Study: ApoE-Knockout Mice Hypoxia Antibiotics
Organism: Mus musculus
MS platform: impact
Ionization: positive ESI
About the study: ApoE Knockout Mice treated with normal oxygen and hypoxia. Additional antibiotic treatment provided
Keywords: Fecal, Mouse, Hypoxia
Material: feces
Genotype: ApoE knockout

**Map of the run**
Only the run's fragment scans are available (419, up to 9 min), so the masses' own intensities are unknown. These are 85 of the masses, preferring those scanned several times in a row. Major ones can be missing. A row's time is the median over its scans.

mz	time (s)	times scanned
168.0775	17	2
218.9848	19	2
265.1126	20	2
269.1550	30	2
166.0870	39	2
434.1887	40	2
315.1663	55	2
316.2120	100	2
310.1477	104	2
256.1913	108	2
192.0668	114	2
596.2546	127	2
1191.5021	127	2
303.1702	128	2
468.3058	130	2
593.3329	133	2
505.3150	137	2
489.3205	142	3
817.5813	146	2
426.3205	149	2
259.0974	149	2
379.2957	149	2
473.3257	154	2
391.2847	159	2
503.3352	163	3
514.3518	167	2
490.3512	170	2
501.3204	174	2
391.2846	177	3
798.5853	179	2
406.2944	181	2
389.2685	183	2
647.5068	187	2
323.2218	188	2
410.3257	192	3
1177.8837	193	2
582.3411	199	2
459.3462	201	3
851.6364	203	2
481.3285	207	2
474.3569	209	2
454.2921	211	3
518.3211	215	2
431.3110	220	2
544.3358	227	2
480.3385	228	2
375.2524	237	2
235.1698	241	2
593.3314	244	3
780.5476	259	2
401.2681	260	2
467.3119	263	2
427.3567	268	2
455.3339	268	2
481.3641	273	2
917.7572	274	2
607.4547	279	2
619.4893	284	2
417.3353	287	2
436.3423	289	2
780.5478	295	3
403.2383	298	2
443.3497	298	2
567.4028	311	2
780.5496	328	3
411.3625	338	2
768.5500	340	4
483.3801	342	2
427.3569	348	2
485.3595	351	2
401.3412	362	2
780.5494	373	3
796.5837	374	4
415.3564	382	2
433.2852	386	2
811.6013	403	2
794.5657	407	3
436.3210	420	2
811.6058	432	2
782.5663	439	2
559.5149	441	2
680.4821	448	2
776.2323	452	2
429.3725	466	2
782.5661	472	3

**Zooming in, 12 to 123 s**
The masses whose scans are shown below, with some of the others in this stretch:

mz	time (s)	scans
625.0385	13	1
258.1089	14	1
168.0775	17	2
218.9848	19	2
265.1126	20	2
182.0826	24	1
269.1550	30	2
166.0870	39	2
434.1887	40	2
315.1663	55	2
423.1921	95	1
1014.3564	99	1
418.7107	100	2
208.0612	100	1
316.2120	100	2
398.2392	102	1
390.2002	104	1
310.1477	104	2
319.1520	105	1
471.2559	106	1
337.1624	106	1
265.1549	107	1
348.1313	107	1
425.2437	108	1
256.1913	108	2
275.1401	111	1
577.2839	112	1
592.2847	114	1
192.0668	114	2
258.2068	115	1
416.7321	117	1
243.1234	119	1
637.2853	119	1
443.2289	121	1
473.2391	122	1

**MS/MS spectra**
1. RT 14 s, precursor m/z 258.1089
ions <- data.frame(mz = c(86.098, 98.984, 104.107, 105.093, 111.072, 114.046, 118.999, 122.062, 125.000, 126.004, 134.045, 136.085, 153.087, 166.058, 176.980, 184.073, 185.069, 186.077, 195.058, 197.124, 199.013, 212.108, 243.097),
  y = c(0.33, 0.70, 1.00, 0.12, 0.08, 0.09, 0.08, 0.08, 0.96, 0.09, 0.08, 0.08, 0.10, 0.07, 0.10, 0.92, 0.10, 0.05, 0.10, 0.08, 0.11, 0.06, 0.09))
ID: Ion formula C8H21NO6P+; adduct and structure open. Estimated probability 1.00. Likely class: Glycerophospholipids.
Peak assignments: 98.984: H4O4P+ (C8H17NO2 lost) | 104.107: C5H14NO+ (C3H7O5P lost) | 125.000: C2H6O4P+ (C6H15NO2 lost) | 184.073: C5H15NO4P+ (C3H6O2 lost)

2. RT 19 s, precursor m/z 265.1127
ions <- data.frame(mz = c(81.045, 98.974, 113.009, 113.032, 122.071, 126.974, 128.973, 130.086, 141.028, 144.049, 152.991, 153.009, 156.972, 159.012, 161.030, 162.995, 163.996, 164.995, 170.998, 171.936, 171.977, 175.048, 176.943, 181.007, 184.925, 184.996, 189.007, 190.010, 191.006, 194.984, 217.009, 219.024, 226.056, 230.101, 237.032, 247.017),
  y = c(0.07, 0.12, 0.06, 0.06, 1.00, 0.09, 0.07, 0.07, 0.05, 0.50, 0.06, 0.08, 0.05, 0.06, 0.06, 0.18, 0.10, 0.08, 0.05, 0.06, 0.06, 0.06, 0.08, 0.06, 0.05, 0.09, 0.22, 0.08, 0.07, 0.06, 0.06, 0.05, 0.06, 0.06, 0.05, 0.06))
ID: Tentative composition C12H17N4OS+. Estimated probability 0.68. Likely class: Diazines.
Peak assignments: 81.045: C4H5N2+ (C8H12N2OS lost) | 122.071: C6H8N3+ (C6H9NOS lost)

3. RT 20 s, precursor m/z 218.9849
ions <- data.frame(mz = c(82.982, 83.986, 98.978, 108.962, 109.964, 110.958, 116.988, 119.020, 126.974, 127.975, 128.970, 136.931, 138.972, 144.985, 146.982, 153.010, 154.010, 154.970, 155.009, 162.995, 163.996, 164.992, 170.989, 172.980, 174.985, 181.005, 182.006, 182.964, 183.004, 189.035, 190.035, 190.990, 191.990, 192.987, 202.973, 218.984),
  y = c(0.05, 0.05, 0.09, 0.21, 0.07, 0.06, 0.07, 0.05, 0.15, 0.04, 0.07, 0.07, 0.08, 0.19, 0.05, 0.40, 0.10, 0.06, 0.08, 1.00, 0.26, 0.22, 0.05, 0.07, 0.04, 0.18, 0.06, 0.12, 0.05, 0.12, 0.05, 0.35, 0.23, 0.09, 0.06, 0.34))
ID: Tentative composition C11H4ClO3+.

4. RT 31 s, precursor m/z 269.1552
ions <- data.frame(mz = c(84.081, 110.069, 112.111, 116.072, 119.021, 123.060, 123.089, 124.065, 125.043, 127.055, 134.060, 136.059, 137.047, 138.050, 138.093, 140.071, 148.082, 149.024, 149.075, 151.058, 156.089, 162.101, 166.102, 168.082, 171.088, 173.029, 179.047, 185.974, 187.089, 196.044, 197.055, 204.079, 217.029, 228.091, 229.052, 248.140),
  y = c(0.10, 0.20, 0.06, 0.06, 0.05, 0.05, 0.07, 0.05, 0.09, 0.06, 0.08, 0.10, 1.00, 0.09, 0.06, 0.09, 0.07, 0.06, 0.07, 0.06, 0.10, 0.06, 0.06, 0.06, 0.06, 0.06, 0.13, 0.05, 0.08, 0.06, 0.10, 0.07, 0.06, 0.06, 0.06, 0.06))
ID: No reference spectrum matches. No confident formula. Fragments with one fitting formula: 127.055 C10H7+.

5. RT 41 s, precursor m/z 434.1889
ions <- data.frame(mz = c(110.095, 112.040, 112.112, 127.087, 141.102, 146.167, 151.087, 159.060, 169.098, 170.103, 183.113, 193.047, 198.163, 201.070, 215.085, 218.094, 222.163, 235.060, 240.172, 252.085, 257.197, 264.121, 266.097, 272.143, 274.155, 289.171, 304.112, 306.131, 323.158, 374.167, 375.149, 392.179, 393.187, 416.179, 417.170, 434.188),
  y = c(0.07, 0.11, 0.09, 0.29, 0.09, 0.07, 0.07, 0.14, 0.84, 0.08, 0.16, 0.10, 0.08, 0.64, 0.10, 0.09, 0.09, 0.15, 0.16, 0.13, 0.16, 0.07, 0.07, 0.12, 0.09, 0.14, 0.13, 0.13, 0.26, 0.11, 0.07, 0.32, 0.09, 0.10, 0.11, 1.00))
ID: Ion C17H32N5O4S2+, likely [M+H]+ of C17H31N5O4S2; structure open. This scan alone may not settle the call. Estimated probability 0.81.
Peak assignments: 112.040: C5H6NO2+ | 112.112: C7H14N+ | 127.087: C6H11N2O+ | 141.102: C7H13N2O+ | 151.087: C8H11N2O+ | 169.098: C8H13N2O2+ | 183.113: C9H15N2O2+ | 193.047: C6H13N2OS2+ | 218.094: C8H16N3O2S+ | 222.163: C9H24N3OS+ | 240.172: C12H22N3O2+ (C5H10N2O2S2 lost) | 257.197: C12H25N4O2+ (C5H7NO2S2 lost) | 272.143: C12H22N3O2S+ (C5H10N2O2S lost) | 274.155: C15H20N3O2+ | 306.131: C12H24N3O2S2+ (C5H8N2O2 lost) | 323.158: C12H27N4O2S2+ (C5H5NO2 lost) | 374.167: C15H28N5O2S2+ (C2H4O2 lost) | 392.179: C15H30N5O3S2+ (C2H2O lost) | 416.179: C17H30N5O3S2+ (H2O lost) | 434.188: precursor

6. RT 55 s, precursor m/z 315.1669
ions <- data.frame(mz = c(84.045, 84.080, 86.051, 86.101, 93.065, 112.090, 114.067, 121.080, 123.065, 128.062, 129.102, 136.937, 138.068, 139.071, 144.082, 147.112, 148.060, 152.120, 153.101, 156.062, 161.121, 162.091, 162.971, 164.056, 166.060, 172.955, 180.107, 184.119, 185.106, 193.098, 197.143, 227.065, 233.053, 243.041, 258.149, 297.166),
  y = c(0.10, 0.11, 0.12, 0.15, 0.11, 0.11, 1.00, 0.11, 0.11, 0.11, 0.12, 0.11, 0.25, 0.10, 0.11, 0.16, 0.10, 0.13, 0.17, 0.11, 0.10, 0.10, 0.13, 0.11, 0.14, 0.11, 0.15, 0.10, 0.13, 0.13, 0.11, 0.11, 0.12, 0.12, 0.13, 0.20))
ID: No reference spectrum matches. No confident formula. Fragments with one fitting formula: 147.112 C6H15N2O2+, 84.080 C5H10N+, 84.045 C4H6NO+.

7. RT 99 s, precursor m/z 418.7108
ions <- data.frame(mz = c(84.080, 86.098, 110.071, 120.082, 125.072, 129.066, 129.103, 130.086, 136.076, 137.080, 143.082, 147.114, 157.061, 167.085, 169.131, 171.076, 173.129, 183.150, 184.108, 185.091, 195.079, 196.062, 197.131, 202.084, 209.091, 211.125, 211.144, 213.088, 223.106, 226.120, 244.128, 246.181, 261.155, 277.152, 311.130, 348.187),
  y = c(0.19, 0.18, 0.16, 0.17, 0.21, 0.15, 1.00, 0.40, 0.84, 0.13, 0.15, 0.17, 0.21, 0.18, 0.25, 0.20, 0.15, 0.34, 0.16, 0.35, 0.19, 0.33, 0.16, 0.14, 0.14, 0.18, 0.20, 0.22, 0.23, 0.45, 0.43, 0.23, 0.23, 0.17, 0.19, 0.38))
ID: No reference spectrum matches. No confident formula. Fragments with one fitting formula: 157.061 C6H9N2O3+, 136.076 C8H10NO+, 129.103 C6H13N2O+, 110.071 C5H8N3+, 84.080 C5H10N+. Often a marker: 136.076 (tyrosine immonium), 110.071 (histidine immonium), 84.080 (lysine or pipecolate immonium); isomers are possible.

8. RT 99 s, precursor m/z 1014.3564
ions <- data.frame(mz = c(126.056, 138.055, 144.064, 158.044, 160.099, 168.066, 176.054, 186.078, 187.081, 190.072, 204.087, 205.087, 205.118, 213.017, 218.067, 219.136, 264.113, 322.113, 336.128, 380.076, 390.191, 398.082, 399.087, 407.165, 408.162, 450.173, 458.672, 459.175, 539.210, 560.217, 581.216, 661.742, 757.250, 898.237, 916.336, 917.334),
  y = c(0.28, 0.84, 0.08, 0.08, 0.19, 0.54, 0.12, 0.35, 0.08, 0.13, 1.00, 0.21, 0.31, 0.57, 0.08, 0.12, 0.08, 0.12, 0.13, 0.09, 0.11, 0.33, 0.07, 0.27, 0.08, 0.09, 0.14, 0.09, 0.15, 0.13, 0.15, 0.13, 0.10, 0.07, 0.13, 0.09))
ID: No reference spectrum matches. No confident formula. Fragments with one fitting formula: 138.055 C7H8NO2+, 126.056 C6H8NO2+.

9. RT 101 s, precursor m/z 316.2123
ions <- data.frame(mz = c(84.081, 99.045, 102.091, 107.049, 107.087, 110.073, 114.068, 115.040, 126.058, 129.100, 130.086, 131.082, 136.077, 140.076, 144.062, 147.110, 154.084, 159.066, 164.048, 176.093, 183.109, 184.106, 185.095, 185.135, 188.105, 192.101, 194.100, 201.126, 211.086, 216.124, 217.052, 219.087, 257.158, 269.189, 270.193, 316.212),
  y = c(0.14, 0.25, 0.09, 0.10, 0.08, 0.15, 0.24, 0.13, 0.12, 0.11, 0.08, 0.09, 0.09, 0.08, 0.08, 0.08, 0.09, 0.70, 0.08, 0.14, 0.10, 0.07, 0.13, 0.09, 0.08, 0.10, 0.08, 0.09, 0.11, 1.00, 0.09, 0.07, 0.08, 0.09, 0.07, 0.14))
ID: Ion formula C16H30NO5+; adduct and structure open. This scan alone may not settle the call. Estimated probability 0.93.
Ranked candidates: COC(=O)CCC(=O)OCCN1C(C)(C)CC(O)CC1(C)C as [M+H]+ 12% | C=C(CC(=O)OC)OOCCN1C(C)(C)CC(O)CC1(C)C as [M+H]+ 4% | Artemether, COC1OC2OC3(C)CCC4C(C)CCC(C1C)C24OO3 as [M+NH4]+ 3% | something else 81%
Peak assignments: 84.081: C5H10N+ | 102.091: C5H12NO+ | 107.049: C7H7O+ | 115.040: C5H7O3+ | 130.086: C6H12NO2+ (C10H18O3 lost) | 176.093: C7H14NO4+ (C9H16O lost) | 185.095: C13H13O+ | 216.124: C10H18NO4+ (C6H12O lost) | 316.212: precursor

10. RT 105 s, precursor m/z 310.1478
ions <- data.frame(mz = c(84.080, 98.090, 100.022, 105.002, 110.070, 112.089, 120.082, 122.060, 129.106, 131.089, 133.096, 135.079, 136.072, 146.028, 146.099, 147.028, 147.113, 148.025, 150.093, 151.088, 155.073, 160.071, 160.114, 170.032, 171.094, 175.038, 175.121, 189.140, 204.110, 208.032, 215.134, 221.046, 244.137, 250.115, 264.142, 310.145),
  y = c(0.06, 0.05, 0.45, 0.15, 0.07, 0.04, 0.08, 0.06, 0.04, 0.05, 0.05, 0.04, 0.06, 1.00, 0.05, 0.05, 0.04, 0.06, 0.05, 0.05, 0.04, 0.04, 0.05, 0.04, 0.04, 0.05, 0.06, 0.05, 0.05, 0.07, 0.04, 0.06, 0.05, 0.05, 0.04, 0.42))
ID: Tentative composition C16H24NO3S+. This scan alone may not settle the call. Estimated probability 0.81.
Ranked candidates for C16H23NO3S [M+H]+: CCC(C)(C)c1ccc(OCC2NC(C(=O)O)CS2)cc1 11% | something else 89%
Peak assignments: 100.022: C4H6NS+ | 120.082: C8H10N+ (C8H14O3S lost) | 122.060: C7H8NO+ (C9H16O2S lost) | 131.089: C7H15S+ (C9H9NO3 lost) | 135.079: C9H11O+ (C7H13NO2S lost) | 146.028: C5H8NO2S+ (C11H16O lost) | 146.099: C7H16NS+ (C9H8O3 lost) | 244.137: C12H22NO2S+ (C4H2O lost) | 264.142: C15H22NOS+ (CH2O2 lost) | 310.145: precursor

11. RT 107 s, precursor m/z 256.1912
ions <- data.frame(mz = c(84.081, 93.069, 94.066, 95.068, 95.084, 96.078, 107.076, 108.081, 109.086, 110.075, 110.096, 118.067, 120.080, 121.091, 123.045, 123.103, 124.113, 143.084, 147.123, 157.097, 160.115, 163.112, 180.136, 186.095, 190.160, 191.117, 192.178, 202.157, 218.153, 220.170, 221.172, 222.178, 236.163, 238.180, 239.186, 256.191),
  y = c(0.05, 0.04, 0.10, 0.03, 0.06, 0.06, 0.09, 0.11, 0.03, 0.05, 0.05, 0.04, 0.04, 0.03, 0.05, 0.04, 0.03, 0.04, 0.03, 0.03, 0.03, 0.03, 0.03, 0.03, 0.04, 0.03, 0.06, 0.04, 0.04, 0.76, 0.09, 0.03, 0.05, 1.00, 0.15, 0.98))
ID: Ion C14H26NO3+, likely [M+H]+ of C14H25NO3; structure open. Estimated probability 0.90.
Peak assignments: 84.081: C5H10N+ (C9H16O3 lost) | 93.069: C7H9+ (C7H17NO3 lost) | 94.066: C6H8N+ (C8H18O3 lost) | 95.084: C7H11+ (C7H15NO3 lost) | 108.081: C7H10N+ (C7H16O3 lost) | 110.096: C7H12N+ (C7H14O3 lost) | 120.080: C8H10N+ | 123.045: C7H7O2+ | 190.160: C13H20N+ | 220.170: C14H22NO+ (2 H2O lost) | 238.180: C14H24NO2+ (H2O lost) | 256.191: precursor

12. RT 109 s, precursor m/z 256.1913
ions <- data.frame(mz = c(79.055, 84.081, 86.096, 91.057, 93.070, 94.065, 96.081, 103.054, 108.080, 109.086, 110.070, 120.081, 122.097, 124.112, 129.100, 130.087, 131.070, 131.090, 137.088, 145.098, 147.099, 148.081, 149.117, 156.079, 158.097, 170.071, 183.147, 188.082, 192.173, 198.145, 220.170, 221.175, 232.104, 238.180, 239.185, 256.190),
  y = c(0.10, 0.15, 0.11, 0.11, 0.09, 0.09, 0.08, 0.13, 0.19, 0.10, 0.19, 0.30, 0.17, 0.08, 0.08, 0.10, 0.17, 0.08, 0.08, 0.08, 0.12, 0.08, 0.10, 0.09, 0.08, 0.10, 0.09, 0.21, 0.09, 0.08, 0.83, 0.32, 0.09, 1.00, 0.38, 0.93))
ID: Tentative composition C14H26NO3+. Estimated probability 0.72.
Peak assignments: 79.055: C6H7+ (C8H19NO3 lost) | 84.081: C5H10N+ (C9H16O3 lost) | 86.096: C5H12N+ (C9H14O3 lost) | 93.070: C7H9+ (C7H17NO3 lost) | 94.065: C6H8N+ (C8H18O3 lost) | 96.081: C6H10N+ (C8H16O3 lost) | 103.054: C8H7+ | 108.080: C7H10N+ (C7H16O3 lost) | 120.081: C8H10N+ | 122.097: C8H12N+ (C6H14O3 lost) | 124.112: C8H14N+ (C6H12O3 lost) | 130.087: C6H12NO2+ (C8H14O lost) | 131.070: C6H11O3+ (C8H15N lost) | 149.117: C7H17O3+ (C7H9N lost) | 158.097: C11H12N+ | 220.170: C14H22NO+ (2 H2O lost) | 238.180: C14H24NO2+ (H2O lost) | 256.190: precursor

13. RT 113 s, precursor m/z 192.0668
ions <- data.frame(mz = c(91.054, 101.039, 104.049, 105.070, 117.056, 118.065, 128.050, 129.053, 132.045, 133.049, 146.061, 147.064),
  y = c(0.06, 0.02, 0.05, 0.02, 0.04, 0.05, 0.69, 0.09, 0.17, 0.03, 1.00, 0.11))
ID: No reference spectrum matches. No confident formula. Losses from the precursor: CH2O2 to 146.061, C2H4O2 to 132.045, CH2O2 + H2O to 128.050. Fragments with one fitting formula: 128.050 C9H6N+, 118.065 C8H8N+, 91.054 C7H7+.

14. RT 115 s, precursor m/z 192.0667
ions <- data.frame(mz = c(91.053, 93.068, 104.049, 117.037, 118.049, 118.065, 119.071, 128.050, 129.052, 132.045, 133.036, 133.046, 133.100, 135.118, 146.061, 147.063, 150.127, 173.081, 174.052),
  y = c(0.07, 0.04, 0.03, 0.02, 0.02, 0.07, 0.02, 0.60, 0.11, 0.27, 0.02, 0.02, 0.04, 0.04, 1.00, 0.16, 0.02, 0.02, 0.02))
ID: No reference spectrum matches. No confident formula. Losses from the precursor: CH2O2 to 146.061, C2H4O2 to 132.045, CH2O2 + H2O to 128.050. Fragments with one fitting formula: 128.050 C9H6N+, 118.065 C8H8N+.

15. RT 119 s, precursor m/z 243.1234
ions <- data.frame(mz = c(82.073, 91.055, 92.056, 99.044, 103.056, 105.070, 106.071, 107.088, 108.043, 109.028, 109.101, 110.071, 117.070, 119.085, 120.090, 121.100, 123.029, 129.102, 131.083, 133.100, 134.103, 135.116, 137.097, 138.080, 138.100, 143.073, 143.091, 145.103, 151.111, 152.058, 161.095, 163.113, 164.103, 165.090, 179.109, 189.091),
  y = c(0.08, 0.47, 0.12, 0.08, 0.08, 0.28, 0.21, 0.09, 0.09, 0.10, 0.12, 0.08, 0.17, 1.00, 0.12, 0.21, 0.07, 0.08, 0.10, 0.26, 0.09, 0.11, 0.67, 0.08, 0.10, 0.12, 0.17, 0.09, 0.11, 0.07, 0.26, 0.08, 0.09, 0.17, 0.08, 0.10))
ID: Ion C12H19O5+, likely [M+H]+ of C12H18O5; structure open. Estimated probability 0.92.
Peak assignments: 91.055: C7H7+ (C5H12O5 lost) | 99.044: C5H7O2+ (C7H12O3 lost) | 105.070: C8H9+ (C4H10O5 lost) | 109.028: C6H5O2+ (C6H14O3 lost) | 109.101: C8H13+ (C4H6O5 lost) | 117.070: C9H9+ | 119.085: C9H11+ (C3H8O5 lost) | 121.100: C9H13+ (C3H6O5 lost) | 123.029: C3H7O5+ (C9H12 lost) | 133.100: C10H13+ (C2H6O5 lost) | 135.116: C10H15+ (C2H4O5 lost) | 137.097: C9H13O+ (C3H6O4 lost) | 151.111: C10H15O+ (C2H4O4 lost) | 161.095: C11H13O+ | 165.090: C10H13O2+ (C2H6O3 lost) | 189.091: C12H13O2+ (3 H2O lost)

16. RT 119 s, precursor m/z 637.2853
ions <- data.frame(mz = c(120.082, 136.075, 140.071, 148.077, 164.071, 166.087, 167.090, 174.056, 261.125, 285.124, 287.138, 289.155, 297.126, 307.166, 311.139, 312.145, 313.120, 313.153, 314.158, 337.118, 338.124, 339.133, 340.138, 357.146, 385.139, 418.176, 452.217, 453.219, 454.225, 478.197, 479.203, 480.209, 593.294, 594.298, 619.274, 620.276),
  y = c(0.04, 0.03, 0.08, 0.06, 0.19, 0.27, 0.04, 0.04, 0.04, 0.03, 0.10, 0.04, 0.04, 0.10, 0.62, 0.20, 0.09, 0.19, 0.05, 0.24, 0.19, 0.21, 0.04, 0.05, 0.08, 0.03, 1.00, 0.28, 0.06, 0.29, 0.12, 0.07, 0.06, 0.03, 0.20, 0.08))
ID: Ion C33H41N4O9+, likely [M+H]+ of C33H40N4O9; structure open. Estimated probability 0.94.
Ranked candidates for C33H40N4O9 [M+H]+: CC1=C(CCC(=O)O)C(=Cc2[nH]c(CC3NC(=O)C(C(O)CO)=C3C)c(C)c2CCC(=O)O)N=C1C=C1NC(=O)C(C)=C1CCO (in silico) 6% | Cc1c(C=O)[nH]c(Cc2[nH]c3c(c2C)C(=O)C(C(=O)O)C3c2[nH]c(CC3NC(=O)C(CO)C3C)c(C)c2CCC(=O)O)c1CCO (in silico) 4% | something else 90%
Peak assignments: 140.071: C7H10NO2+ | 164.071: C9H10NO2+ | 166.087: C9H12NO2+ | 287.138: C16H19N2O3+ | 289.155: C16H21N2O3+ | 307.166: C16H23N2O4+ | 311.139: C18H19N2O3+ | 313.120: C17H17N2O4+ | 313.153: C18H21N2O3+ | 337.118: C19H17N2O4+ | 338.124: C16H20NO7+ | 339.133: C19H19N2O4+ | 385.139: C20H21N2O6+ | 452.217: C25H30N3O5+ (C8H11NO4 lost) | 478.197: C26H28N3O6+ (C7H13NO3 lost) | 593.294: C32H41N4O7+ (CO2 lost) | 619.274: C33H39N4O8+ (H2O lost)

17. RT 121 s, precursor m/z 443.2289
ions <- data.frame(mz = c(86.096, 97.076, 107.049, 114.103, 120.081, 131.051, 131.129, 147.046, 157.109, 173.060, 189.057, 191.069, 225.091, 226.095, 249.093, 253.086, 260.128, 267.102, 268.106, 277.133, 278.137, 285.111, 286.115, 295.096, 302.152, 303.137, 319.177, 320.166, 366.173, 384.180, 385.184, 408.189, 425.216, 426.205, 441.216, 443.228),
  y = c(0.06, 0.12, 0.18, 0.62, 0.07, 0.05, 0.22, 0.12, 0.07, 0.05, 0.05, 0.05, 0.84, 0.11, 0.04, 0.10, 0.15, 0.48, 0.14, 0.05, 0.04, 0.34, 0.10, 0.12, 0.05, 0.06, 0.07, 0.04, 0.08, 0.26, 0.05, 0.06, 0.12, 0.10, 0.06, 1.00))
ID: Ion C23H31N4O5+, likely [M+H]+ of C23H30N4O5; structure open. Estimated probability 0.91.
Peak assignments: 86.096: C5H12N+ | 97.076: C5H9N2+ | 107.049: C7H7O+ | 114.103: C5H12N3+ | 120.081: C8H10N+ | 131.129: C5H15N4+ | 173.060: C11H9O2+ | 191.069: C11H11O3+ | 225.091: C15H13O2+ | 253.086: C16H13O3+ (C7H18N4O2 lost) | 260.128: C15H18NO3+ (C8H13N3O2 lost) | 267.102: C17H15O3+ (C6H16N4O2 lost) | 277.133: C18H17N2O+ (C5H14N2O4 lost) | 285.111: C17H17O4+ (C6H14N4O lost) | 295.096: C18H15O4+ (C5H16N4O lost) | 303.137: C21H19O2+ | 319.177: C16H23N4O3+ (C7H8O2 lost) | 320.166: C21H22NO2+ (C2H9N3O3 lost) | 384.180: C22H26NO5+ (CH5N3 lost) | 425.216: C23H29N4O4+ (H2O lost) | 443.228: precursor

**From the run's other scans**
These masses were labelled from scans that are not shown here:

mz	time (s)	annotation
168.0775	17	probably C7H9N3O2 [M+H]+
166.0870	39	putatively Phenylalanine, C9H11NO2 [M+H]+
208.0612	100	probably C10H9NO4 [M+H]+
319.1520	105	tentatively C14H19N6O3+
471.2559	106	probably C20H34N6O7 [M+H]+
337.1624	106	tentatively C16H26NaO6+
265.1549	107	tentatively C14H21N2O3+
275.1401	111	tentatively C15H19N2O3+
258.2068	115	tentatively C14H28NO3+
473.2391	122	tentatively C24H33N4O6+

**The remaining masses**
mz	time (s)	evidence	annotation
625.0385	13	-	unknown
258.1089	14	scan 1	C8H21NO6P+
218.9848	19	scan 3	tentatively C11H4ClO3+
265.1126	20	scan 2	tentatively C12H17N4OS+
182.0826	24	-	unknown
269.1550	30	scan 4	unknown
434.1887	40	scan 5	probably C17H31N5O4S2 [M+H]+
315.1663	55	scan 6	unknown
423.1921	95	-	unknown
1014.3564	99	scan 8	unknown
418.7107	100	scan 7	unknown
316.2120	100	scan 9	probably C16H30NO5+
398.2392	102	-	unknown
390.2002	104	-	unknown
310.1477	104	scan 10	tentatively C16H24NO3S+
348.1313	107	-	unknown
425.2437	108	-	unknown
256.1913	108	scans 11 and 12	probably C14H25NO3 [M+H]+
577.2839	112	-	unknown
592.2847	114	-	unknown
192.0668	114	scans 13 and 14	unknown
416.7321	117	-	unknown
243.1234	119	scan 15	probably C12H18O5 [M+H]+
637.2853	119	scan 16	probably C33H40N4O9 [M+H]+
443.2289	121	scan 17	probably C23H30N4O5 [M+H]+